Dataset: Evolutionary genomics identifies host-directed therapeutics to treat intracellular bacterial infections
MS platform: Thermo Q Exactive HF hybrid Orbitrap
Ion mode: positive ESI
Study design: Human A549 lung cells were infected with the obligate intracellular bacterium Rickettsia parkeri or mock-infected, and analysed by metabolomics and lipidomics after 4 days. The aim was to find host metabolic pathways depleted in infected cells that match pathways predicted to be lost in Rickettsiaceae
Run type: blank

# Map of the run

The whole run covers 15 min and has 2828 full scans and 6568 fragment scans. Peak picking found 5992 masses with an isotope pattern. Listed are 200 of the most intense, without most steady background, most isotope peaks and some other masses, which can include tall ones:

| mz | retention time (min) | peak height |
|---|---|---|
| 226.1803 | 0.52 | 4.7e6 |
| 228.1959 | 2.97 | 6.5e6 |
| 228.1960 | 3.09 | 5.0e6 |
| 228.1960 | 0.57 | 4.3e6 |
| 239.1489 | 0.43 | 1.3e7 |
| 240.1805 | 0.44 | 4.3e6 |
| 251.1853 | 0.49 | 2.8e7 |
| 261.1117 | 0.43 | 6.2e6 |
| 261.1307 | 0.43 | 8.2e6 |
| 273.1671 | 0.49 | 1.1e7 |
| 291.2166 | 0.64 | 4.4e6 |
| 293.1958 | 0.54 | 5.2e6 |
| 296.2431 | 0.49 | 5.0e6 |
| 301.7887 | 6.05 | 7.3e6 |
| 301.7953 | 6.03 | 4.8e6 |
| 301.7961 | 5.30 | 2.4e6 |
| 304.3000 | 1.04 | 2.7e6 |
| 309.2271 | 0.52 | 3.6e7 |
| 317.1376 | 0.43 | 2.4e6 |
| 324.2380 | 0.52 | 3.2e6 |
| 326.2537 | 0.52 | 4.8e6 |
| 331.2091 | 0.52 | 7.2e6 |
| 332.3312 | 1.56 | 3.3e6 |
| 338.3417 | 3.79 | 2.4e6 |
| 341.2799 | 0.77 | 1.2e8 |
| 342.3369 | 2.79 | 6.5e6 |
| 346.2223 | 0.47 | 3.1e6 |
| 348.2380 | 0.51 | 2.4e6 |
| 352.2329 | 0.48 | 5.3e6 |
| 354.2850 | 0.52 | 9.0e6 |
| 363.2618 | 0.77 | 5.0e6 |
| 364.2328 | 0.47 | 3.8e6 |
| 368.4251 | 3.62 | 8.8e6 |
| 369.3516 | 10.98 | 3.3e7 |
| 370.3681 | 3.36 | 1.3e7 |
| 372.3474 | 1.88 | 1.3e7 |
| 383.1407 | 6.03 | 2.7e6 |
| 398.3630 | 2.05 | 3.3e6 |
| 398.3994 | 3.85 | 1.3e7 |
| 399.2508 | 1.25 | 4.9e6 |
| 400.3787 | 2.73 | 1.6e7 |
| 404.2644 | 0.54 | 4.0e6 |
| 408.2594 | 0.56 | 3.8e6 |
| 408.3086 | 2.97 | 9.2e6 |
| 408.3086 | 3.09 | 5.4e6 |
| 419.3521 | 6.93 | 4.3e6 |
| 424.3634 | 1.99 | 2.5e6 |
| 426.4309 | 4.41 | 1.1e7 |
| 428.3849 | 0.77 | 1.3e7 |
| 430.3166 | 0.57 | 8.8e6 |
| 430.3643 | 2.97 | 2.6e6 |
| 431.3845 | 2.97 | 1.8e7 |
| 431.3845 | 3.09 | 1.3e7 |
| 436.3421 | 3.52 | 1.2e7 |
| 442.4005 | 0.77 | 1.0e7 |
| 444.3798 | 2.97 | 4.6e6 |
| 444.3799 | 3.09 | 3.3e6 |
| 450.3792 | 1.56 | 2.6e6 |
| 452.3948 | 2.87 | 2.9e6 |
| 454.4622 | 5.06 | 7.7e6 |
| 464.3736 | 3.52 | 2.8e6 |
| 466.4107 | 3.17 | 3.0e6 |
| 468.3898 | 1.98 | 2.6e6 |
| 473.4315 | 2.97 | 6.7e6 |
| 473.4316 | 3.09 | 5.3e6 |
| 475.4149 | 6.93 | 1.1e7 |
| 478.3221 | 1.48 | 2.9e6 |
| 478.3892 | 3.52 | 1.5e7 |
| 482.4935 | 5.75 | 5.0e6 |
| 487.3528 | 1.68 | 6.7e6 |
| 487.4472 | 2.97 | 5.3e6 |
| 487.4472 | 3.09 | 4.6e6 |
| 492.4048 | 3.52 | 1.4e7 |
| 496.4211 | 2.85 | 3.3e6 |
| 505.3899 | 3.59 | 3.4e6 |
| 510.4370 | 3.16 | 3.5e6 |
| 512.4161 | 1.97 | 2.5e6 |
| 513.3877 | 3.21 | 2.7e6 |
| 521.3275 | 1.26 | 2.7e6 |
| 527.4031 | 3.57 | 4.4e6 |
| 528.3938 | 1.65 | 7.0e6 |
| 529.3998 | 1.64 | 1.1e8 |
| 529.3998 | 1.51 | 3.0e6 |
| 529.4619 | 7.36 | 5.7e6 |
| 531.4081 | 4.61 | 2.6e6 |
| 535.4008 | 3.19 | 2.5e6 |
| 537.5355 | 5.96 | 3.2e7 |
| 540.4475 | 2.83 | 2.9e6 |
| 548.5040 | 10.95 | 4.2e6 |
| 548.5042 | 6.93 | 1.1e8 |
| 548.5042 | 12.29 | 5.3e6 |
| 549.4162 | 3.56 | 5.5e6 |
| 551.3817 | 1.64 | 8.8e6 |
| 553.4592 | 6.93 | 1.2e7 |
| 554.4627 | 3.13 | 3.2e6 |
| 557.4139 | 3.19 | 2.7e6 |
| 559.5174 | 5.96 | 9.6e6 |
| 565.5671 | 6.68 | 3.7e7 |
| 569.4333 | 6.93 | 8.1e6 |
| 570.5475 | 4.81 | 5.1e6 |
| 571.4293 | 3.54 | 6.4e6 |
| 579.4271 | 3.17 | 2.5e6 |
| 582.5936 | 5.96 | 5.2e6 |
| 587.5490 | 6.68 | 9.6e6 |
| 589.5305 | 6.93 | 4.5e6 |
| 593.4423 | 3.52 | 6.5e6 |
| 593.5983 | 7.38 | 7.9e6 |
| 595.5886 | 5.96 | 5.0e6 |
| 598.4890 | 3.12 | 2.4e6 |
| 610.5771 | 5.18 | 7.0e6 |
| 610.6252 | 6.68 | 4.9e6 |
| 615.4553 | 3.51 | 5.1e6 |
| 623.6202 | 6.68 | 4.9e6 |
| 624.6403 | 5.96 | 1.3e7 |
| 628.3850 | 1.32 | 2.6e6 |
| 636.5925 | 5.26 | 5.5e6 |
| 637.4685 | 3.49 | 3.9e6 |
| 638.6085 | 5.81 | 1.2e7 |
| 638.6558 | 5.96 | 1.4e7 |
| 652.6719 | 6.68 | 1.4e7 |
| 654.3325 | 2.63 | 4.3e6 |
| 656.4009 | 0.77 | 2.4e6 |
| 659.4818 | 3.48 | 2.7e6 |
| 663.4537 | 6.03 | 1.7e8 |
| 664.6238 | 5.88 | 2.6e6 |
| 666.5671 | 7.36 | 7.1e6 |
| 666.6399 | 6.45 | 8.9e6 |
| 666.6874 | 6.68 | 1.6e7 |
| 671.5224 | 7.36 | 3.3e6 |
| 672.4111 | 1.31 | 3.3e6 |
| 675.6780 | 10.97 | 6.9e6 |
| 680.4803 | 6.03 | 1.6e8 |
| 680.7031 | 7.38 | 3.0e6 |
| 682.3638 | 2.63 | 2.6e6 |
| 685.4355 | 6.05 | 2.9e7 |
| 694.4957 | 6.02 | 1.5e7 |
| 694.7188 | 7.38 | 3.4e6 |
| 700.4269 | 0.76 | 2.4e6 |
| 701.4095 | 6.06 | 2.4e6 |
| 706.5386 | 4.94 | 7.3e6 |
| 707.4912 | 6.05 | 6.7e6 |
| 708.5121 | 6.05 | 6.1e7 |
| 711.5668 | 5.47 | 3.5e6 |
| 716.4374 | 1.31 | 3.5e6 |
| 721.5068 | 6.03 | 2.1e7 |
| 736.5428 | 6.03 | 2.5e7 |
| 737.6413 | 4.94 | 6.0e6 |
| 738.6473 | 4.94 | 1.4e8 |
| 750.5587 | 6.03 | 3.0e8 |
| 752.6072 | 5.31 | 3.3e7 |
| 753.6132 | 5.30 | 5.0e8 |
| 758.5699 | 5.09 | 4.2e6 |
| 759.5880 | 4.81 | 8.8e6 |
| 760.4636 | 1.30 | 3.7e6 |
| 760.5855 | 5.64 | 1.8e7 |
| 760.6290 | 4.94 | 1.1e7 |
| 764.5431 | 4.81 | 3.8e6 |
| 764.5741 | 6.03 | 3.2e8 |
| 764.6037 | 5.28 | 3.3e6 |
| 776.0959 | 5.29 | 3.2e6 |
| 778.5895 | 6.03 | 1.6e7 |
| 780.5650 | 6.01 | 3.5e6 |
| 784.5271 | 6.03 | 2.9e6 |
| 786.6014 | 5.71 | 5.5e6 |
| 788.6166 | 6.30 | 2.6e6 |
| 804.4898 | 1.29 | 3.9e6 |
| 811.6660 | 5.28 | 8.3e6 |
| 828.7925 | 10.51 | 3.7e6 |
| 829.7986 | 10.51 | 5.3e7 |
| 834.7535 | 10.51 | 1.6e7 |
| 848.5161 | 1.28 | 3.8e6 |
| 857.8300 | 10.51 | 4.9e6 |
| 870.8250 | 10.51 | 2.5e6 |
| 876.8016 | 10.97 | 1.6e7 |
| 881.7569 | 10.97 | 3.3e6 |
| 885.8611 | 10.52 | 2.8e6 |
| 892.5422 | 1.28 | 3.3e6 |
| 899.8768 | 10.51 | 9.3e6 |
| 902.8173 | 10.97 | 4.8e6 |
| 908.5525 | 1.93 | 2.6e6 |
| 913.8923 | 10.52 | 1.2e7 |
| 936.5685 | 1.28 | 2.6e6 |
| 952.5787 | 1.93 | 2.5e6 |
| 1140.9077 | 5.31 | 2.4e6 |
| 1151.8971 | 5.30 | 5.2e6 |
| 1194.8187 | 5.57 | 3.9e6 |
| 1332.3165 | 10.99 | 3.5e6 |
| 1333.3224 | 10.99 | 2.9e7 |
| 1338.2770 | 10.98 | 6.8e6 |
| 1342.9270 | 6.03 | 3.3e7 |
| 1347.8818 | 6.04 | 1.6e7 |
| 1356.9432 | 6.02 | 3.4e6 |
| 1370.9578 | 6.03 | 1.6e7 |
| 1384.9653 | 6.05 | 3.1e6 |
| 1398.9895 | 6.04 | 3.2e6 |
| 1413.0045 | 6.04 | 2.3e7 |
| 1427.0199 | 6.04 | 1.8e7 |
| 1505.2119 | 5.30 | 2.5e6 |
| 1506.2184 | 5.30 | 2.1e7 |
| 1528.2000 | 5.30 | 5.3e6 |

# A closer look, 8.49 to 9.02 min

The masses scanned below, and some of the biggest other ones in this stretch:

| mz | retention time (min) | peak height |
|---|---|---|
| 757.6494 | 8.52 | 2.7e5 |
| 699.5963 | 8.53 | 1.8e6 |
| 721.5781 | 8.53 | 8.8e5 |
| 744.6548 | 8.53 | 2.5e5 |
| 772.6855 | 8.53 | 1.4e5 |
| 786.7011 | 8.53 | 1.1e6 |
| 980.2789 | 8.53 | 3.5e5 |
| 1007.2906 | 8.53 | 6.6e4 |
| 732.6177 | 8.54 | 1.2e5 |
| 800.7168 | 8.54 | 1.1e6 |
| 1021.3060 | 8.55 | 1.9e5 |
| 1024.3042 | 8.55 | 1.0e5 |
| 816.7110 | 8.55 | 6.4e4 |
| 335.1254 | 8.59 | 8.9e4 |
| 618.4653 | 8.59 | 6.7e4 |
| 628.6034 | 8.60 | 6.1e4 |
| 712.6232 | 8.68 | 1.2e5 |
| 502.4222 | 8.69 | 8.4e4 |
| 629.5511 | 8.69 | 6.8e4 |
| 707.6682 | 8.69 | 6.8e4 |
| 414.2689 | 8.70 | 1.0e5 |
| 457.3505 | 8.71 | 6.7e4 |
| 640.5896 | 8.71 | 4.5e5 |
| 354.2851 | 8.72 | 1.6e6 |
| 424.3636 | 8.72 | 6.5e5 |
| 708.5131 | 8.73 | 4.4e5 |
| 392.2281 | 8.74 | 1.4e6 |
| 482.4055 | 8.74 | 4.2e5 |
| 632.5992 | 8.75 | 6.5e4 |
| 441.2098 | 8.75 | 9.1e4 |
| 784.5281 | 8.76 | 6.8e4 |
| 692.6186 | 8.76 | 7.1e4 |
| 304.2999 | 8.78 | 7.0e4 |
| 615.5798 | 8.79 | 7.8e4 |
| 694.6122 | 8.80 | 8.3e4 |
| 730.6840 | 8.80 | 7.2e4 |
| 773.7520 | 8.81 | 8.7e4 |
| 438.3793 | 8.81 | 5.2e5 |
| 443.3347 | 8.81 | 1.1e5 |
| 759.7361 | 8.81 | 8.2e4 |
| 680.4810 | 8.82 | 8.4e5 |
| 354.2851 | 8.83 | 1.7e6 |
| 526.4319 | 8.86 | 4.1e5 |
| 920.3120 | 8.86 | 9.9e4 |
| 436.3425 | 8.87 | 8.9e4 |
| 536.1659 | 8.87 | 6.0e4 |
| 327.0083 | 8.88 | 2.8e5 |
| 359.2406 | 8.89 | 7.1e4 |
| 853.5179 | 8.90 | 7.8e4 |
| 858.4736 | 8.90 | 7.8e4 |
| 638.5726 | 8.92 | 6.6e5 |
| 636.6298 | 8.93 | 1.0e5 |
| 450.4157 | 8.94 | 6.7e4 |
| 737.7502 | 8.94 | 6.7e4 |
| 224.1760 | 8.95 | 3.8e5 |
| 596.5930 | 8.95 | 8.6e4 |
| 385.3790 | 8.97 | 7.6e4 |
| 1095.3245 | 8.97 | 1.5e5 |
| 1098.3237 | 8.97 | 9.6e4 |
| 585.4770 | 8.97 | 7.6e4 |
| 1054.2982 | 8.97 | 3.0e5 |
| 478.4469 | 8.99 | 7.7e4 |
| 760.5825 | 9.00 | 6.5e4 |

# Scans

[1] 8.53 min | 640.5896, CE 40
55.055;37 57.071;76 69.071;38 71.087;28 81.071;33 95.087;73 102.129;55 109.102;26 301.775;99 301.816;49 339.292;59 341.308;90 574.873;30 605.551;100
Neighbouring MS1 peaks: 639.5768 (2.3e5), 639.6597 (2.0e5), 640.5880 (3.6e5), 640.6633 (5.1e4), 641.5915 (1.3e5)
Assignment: The ion is C39H78NO5+. Class: Glycerolipids.
Assigned peaks:
55.055 C4H7+
57.071 C4H9+
69.071 C5H9+
71.087 C5H11+
81.071 C6H9+
95.087 C7H11+
109.102 C8H13+
339.292 C21H39O3+
341.308 C21H41O3+

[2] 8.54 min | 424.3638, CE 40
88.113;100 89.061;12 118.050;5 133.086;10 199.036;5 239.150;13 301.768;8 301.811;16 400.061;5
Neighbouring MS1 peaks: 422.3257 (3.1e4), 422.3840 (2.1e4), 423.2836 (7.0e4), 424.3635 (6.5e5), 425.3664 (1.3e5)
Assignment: The ion is C22H50NO6+.
Assigned peaks:
239.150 C10H23O6+

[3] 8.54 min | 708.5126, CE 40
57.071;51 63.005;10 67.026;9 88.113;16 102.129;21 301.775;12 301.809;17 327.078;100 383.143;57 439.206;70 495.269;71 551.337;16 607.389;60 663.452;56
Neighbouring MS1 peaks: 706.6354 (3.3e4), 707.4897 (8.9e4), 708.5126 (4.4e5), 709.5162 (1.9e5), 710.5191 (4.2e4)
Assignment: Low-mass fragments fit 102.129 C6H16N+, 88.113 C5H14N+, 57.071 C4H9+.

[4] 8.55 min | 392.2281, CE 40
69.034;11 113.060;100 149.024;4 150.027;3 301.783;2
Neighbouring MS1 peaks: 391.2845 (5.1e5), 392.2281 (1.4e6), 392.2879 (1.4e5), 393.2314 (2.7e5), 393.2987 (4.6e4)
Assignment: [M+NH4]+ of C18H30O8; a weak lead is C=C(C)C(=O)OCCOCCOCCOCCOCCOC(=O)C(=C)C or something close to it.
Assigned peaks:
69.034 C4H5O+
113.060 C6H9O2+
Candidates for C18H30O8 [M+NH4]+, with the chance of each:
C=C(C)C(=O)OCCOCCOCCOCCOCCOC(=O)C(=C)C (0.37)
none of these (0.63)

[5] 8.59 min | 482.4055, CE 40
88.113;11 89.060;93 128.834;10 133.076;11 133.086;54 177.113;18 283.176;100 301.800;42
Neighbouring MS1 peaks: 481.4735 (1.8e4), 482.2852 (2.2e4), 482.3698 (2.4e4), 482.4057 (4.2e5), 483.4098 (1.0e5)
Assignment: Ion C25H56NO7+, likely [M+NH4]+ of C25H52O7; structure open.
Assigned peaks:
283.176 C12H27O7+
Candidates for C25H52O7 [M+NH4]+, with the chance of each:
CCCCCCCCCCCCCOCCOCCOCCOCCOCCOCCO (0.28)
CCCCCCCCCCCC(C)OCCOCCOCCOCCOCCOCCO (in silico) (0.06)
none of these (0.66)

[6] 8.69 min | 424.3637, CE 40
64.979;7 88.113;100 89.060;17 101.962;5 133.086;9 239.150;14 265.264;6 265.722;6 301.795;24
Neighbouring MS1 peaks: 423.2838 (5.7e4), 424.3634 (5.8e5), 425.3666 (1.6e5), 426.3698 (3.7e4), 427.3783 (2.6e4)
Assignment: The ion is C22H50NO6+.
Assigned peaks:
239.150 C10H23O6+

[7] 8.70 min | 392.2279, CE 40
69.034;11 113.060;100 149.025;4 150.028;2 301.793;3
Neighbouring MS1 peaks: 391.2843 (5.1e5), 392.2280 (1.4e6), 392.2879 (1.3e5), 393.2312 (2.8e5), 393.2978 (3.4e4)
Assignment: Ion C18H34NO8+, likely [M+NH4]+ of C18H30O8; structure open.
Assigned peaks:
69.034 C4H5O+
113.060 C6H9O2+
Candidates for C18H30O8 [M+NH4]+, with the chance of each:
C=C(C)C(=O)OCCOCCOCCOCCOCCOC(=O)C(=C)C (0.53)
none of these (0.47)

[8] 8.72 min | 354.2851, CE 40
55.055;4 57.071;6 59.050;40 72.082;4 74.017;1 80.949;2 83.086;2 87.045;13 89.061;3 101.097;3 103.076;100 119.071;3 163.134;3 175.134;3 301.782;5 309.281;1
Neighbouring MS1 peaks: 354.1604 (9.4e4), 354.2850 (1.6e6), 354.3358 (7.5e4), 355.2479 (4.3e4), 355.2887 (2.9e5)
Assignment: Ion C17H40NO6+, likely [M+NH4]+ of C17H36O6; structure open. Class: Organooxygen compounds.
Assigned peaks:
55.055 C4H7+
57.071 C4H9+
59.050 C3H7O+
87.045 C4H7O2+
103.076 C5H11O2+
Candidates for C17H36O6 [M+NH4]+, with the chance of each:
CCCCOCCOCCOCOCCOCCOCCCC (0.38)
none of these (0.62)

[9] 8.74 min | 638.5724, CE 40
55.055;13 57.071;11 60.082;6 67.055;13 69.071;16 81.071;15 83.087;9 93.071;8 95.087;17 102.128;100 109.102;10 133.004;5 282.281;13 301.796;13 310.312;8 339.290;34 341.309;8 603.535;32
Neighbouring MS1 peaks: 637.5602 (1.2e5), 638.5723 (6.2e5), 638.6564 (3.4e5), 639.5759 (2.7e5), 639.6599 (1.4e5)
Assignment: The ion is C39H76NO5+. Class: Glycerolipids.
Assigned peaks:
55.055 C4H7+
57.071 C4H9+
67.055 C5H7+
69.071 C5H9+
81.071 C6H9+
83.087 C6H11+
93.071 C7H9+
95.087 C7H11+
109.102 C8H13+
282.281 C18H36NO+
310.312 C20H40NO+

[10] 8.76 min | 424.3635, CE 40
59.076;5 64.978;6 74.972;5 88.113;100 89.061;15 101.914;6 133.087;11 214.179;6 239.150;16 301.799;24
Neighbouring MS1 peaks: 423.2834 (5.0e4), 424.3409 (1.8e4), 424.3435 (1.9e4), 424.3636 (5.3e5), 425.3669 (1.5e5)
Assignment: The ion is C22H50NO6+.
Assigned peaks:
239.150 C10H23O6+

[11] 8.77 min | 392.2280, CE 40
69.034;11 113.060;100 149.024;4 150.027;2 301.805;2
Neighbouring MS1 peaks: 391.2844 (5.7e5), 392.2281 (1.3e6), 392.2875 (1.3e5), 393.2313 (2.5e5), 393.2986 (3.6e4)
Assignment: Ion C18H34NO8+, likely [M+NH4]+ of C18H30O8; structure open.
Assigned peaks:
69.034 C4H5O+
113.060 C6H9O2+
Candidates for C18H30O8 [M+NH4]+, with the chance of each:
C=C(C)C(=O)OCCOCCOCCOCCOCCOC(=O)C(=C)C (0.53)
none of these (0.47)

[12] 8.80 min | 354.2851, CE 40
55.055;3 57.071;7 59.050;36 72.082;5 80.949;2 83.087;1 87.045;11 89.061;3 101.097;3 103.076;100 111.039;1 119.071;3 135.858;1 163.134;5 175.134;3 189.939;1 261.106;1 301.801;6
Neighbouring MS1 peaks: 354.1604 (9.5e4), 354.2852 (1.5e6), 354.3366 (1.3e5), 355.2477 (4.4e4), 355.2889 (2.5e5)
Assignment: Ion C17H40NO6+, likely [M+NH4]+ of C17H36O6; structure open.
Assigned peaks:
57.071 C4H9+
59.050 C3H7O+
87.045 C4H7O2+
103.076 C5H11O2+
163.134 C8H19O3+
Candidates for C17H36O6 [M+NH4]+, with the chance of each:
CCCCOCCOCCOCOCCOCCOCCCC (0.38)
none of these (0.62)

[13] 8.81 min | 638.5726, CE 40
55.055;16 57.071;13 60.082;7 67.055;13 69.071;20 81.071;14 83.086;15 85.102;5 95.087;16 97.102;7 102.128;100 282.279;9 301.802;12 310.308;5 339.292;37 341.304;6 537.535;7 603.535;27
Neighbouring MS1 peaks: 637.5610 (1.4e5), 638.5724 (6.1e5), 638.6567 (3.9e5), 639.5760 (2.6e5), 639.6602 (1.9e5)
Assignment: The ion is C39H76NO5+.
Assigned peaks:
55.055 C4H7+
57.071 C4H9+
67.055 C5H7+
69.071 C5H9+
81.071 C6H9+
83.086 C6H11+
85.102 C6H13+
95.087 C7H11+
97.102 C7H13+
339.292 C21H39O3+

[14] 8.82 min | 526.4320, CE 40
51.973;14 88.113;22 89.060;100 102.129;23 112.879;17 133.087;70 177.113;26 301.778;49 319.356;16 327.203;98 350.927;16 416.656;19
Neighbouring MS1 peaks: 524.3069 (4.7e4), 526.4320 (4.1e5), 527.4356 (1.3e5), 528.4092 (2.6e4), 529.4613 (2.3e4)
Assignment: The ion is C27H60NO8+. Class: Organooxygen compounds.
Assigned peaks:
327.203 C14H31O8+

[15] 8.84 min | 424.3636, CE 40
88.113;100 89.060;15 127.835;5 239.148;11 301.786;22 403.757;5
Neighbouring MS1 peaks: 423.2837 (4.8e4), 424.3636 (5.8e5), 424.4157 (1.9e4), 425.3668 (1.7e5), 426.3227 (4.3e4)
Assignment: The ion is C22H50NO6+. Class: Organooxygen compounds.

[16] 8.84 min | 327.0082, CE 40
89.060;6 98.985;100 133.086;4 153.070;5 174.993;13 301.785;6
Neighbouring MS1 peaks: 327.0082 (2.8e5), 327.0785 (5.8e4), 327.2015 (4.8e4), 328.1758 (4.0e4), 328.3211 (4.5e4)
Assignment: The ion is C9H19Cl3O4P+. Class: Organic phosphoric acids and derivatives.
Candidates for C9H18Cl3O4P [M+H]+, with the chance of each:
Tris(1-chloro-2-propyl)phosphate, CC(CCl)OP(=O)(OC(C)CCl)OC(C)CCl (0.28)
bis(1-chloropropan-2-yl) 2-chloropropyl phosphate, CC(Cl)COP(=O)(OC(C)CCl)OC(C)CCl (0.05)
Tris(2-chloropropyl) phosphate, CC(Cl)COP(=O)(OCC(C)Cl)OCC(C)Cl (0.04)
none of these (0.63)

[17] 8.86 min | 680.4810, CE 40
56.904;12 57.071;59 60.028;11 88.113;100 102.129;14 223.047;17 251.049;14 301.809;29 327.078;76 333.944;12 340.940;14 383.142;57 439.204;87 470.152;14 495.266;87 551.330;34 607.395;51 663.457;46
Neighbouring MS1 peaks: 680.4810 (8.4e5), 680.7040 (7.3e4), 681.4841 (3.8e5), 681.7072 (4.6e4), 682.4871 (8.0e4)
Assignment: The ion is C42H67NO4P+. Another ion of the same compound would help confirm this.
Assigned peaks:
57.071 C4H9+
251.049 C12H12O4P+
383.142 C22H24O4P+
551.330 C34H48O4P+
607.395 C38H56O4P+ (loss of C4H11N)
663.457 C42H64O4P+ (loss of NH3)

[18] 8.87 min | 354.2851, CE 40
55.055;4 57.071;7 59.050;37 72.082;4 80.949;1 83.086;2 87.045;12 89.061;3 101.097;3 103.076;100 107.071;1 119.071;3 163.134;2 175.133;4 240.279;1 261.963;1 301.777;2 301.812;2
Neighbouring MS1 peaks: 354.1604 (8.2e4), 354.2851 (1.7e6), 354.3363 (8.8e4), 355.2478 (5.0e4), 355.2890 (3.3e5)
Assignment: Ion C17H40NO6+, likely [M+NH4]+ of C17H36O6; structure open.
Assigned peaks:
55.055 C4H7+
57.071 C4H9+
59.050 C3H7O+
87.045 C4H7O2+
103.076 C5H11O2+
175.133 C9H19O3+
Candidates for C17H36O6 [M+NH4]+, with the chance of each:
CCCCOCCOCCOCOCCOCCOCCCC (0.38)
none of these (0.62)

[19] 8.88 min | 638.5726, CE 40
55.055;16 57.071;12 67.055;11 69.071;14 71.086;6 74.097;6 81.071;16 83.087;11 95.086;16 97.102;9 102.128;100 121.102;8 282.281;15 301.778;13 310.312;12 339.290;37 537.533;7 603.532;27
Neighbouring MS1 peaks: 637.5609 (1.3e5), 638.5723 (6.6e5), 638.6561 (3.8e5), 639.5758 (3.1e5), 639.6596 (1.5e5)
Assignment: The ion is C39H76NO5+.
Assigned peaks:
55.055 C4H7+
57.071 C4H9+
67.055 C5H7+
69.071 C5H9+
71.086 C5H11+
81.071 C6H9+
83.087 C6H11+
95.086 C7H11+
97.102 C7H13+
121.102 C9H13+
282.281 C18H36NO+
310.312 C20H40NO+

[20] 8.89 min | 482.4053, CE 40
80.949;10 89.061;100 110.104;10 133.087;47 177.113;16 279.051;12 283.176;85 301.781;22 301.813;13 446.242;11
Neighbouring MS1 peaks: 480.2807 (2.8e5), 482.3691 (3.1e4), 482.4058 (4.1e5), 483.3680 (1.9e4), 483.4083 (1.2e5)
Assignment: Ion C25H56NO7+, likely [M+NH4]+ of C25H52O7; structure open.
Assigned peaks:
283.176 C12H27O7+
Candidates for C25H52O7 [M+NH4]+, with the chance of each:
CCCCCCCCCCCCCOCCOCCOCCOCCOCCOCCO (0.28)
CCCCCCCCCCCC(C)OCCOCCOCCOCCOCCOCCO (in silico) (0.06)
none of these (0.66)

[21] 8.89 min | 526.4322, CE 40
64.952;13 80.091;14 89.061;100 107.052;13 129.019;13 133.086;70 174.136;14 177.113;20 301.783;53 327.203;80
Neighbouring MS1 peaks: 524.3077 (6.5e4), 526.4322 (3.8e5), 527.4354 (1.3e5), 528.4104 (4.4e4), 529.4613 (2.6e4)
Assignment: Ion C27H60NO8+, likely [M+NH4]+ of C27H56O8; structure open.
Assigned peaks:
129.019 C5H5O4+
327.203 C14H31O8+
Candidates for C27H56O8 [M+NH4]+, with the chance of each:
CCCCCCCCCCCCCOCCOCCOCCOCCOCCOCCOCCO (0.19)
CCCCCCCCCCCC(C)OCCOCCOCCOCCOCCOCCOCCO (in silico) (0.10)
none of these (0.71)

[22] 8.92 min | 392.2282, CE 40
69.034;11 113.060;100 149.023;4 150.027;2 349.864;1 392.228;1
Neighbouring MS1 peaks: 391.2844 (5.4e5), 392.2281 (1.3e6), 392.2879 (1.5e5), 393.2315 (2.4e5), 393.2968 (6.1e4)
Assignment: Ion C18H34NO8+, likely [M+NH4]+ of C18H30O8; structure open.
Assigned peaks:
69.034 C4H5O+
113.060 C6H9O2+
392.228 precursor
Candidates for C18H30O8 [M+NH4]+, with the chance of each:
C=C(C)C(=O)OCCOCCOCCOCCOCCOC(=O)C(=C)C (0.53)
none of these (0.47)

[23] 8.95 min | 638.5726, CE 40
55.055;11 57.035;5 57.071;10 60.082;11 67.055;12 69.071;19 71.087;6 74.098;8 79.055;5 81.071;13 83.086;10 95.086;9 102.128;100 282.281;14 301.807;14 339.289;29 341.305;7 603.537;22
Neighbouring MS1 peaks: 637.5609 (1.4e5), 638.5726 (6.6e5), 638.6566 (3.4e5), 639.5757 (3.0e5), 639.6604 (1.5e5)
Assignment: The ion is C39H76NO5+.
Assigned peaks:
55.055 C4H7+
57.035 C3H5O+
57.071 C4H9+
67.055 C5H7+
69.071 C5H9+
71.087 C5H11+
79.055 C6H7+
81.071 C6H9+
83.086 C6H11+
95.086 C7H11+
282.281 C18H36NO+

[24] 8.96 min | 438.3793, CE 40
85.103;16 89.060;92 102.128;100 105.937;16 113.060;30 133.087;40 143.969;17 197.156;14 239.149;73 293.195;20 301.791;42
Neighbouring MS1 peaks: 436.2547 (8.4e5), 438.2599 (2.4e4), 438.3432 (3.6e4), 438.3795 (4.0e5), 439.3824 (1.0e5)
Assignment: The ion is C23H52NO6+. Class: Organooxygen compounds.
Assigned peaks:
85.103 C6H13+
113.060 C6H9O2+

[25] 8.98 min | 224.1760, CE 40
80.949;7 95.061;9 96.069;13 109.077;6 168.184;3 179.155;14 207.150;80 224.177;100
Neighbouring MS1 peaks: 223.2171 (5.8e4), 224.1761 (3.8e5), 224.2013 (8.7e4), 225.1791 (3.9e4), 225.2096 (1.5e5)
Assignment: The ion is C12H22N3O+.
Assigned peaks:
95.061 C5H7N2+
109.077 C6H9N2+
179.155 C11H19N2+ (loss of CH3NO)
207.150 C12H19N2O+ (loss of NH3)
224.177 precursor

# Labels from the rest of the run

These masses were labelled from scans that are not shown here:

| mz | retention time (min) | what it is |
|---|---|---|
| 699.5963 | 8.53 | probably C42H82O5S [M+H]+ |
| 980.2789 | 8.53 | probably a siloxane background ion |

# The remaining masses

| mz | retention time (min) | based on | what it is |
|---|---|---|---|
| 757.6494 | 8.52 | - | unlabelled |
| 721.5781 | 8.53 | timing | probably [M+Na]+ of the molecule that gives 699.5963 (C42H82O5S) |
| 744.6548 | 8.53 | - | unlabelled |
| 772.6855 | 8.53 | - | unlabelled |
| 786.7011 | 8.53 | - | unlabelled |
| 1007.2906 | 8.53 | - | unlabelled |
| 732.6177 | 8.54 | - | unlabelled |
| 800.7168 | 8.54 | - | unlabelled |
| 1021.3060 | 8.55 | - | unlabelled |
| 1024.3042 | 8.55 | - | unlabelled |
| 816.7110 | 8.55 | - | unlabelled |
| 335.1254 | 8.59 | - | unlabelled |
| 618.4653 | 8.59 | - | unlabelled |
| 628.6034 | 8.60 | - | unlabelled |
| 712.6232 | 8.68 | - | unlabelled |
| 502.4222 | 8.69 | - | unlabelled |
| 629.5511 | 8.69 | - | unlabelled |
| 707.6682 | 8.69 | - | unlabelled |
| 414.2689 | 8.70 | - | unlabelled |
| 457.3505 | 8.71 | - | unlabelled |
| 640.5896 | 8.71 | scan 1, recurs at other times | C39H78NO5+ (perhaps background, or a peak's tail) |
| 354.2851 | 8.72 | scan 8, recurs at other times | probably C17H36O6 [M+NH4]+ (perhaps background, or a peak's tail) |
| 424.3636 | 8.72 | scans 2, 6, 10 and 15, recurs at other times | C22H50NO6+ (perhaps background, or a peak's tail) |
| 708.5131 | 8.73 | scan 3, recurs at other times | unlabelled (perhaps background, or a peak's tail) |
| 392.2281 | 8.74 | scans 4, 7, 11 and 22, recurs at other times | tentatively C=C(C)C(=O)OCCOCCOCCOCCOCCOC(=O)C(=C)C or an isomer, C18H30O8 [M+NH4]+, usually a lab contaminant (perhaps background, or a peak's tail) |
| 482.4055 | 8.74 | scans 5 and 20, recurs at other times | probably C25H52O7 [M+NH4]+ (perhaps background, or a peak's tail) |
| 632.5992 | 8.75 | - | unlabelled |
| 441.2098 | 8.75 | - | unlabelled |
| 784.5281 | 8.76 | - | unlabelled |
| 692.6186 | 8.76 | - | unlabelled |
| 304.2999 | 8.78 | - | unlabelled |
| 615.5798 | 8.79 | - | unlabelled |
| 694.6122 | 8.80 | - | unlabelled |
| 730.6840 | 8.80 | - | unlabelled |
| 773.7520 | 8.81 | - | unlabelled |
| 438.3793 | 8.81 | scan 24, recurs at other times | C23H52NO6+ (perhaps background, or a peak's tail) |
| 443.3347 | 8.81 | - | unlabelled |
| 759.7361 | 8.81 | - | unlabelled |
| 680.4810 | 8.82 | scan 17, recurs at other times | probably C42H67NO4P+ (perhaps background, or a peak's tail) |
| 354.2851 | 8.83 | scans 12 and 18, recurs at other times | probably C17H36O6 [M+NH4]+ (perhaps background, or a peak's tail) |
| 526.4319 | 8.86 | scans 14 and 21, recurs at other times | probably C27H56O8 [M+NH4]+ (perhaps background, or a peak's tail) |
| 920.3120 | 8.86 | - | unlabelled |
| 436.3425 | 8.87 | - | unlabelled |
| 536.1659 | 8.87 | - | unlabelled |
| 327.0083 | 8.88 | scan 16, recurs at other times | C9H19Cl3O4P+ (perhaps background, or a peak's tail) |
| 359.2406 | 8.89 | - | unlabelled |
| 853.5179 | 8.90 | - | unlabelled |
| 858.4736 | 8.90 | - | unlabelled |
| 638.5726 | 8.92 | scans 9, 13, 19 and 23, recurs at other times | C39H76NO5+ (perhaps background, or a peak's tail) |
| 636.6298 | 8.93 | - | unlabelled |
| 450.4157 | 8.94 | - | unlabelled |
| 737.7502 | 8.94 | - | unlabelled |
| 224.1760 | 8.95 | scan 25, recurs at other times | C12H22N3O+ (perhaps background, or a peak's tail) |
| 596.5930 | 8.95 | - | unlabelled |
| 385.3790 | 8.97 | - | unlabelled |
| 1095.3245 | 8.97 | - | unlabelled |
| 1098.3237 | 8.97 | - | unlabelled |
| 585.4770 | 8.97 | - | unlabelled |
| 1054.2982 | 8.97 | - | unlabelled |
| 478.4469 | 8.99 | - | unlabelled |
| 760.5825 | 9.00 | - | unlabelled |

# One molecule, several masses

- At 8.53 min, 2 masses probably come from one molecule, C42H82O5S: 699.5963 [M+H]+ and 721.5781 [M+Na]+.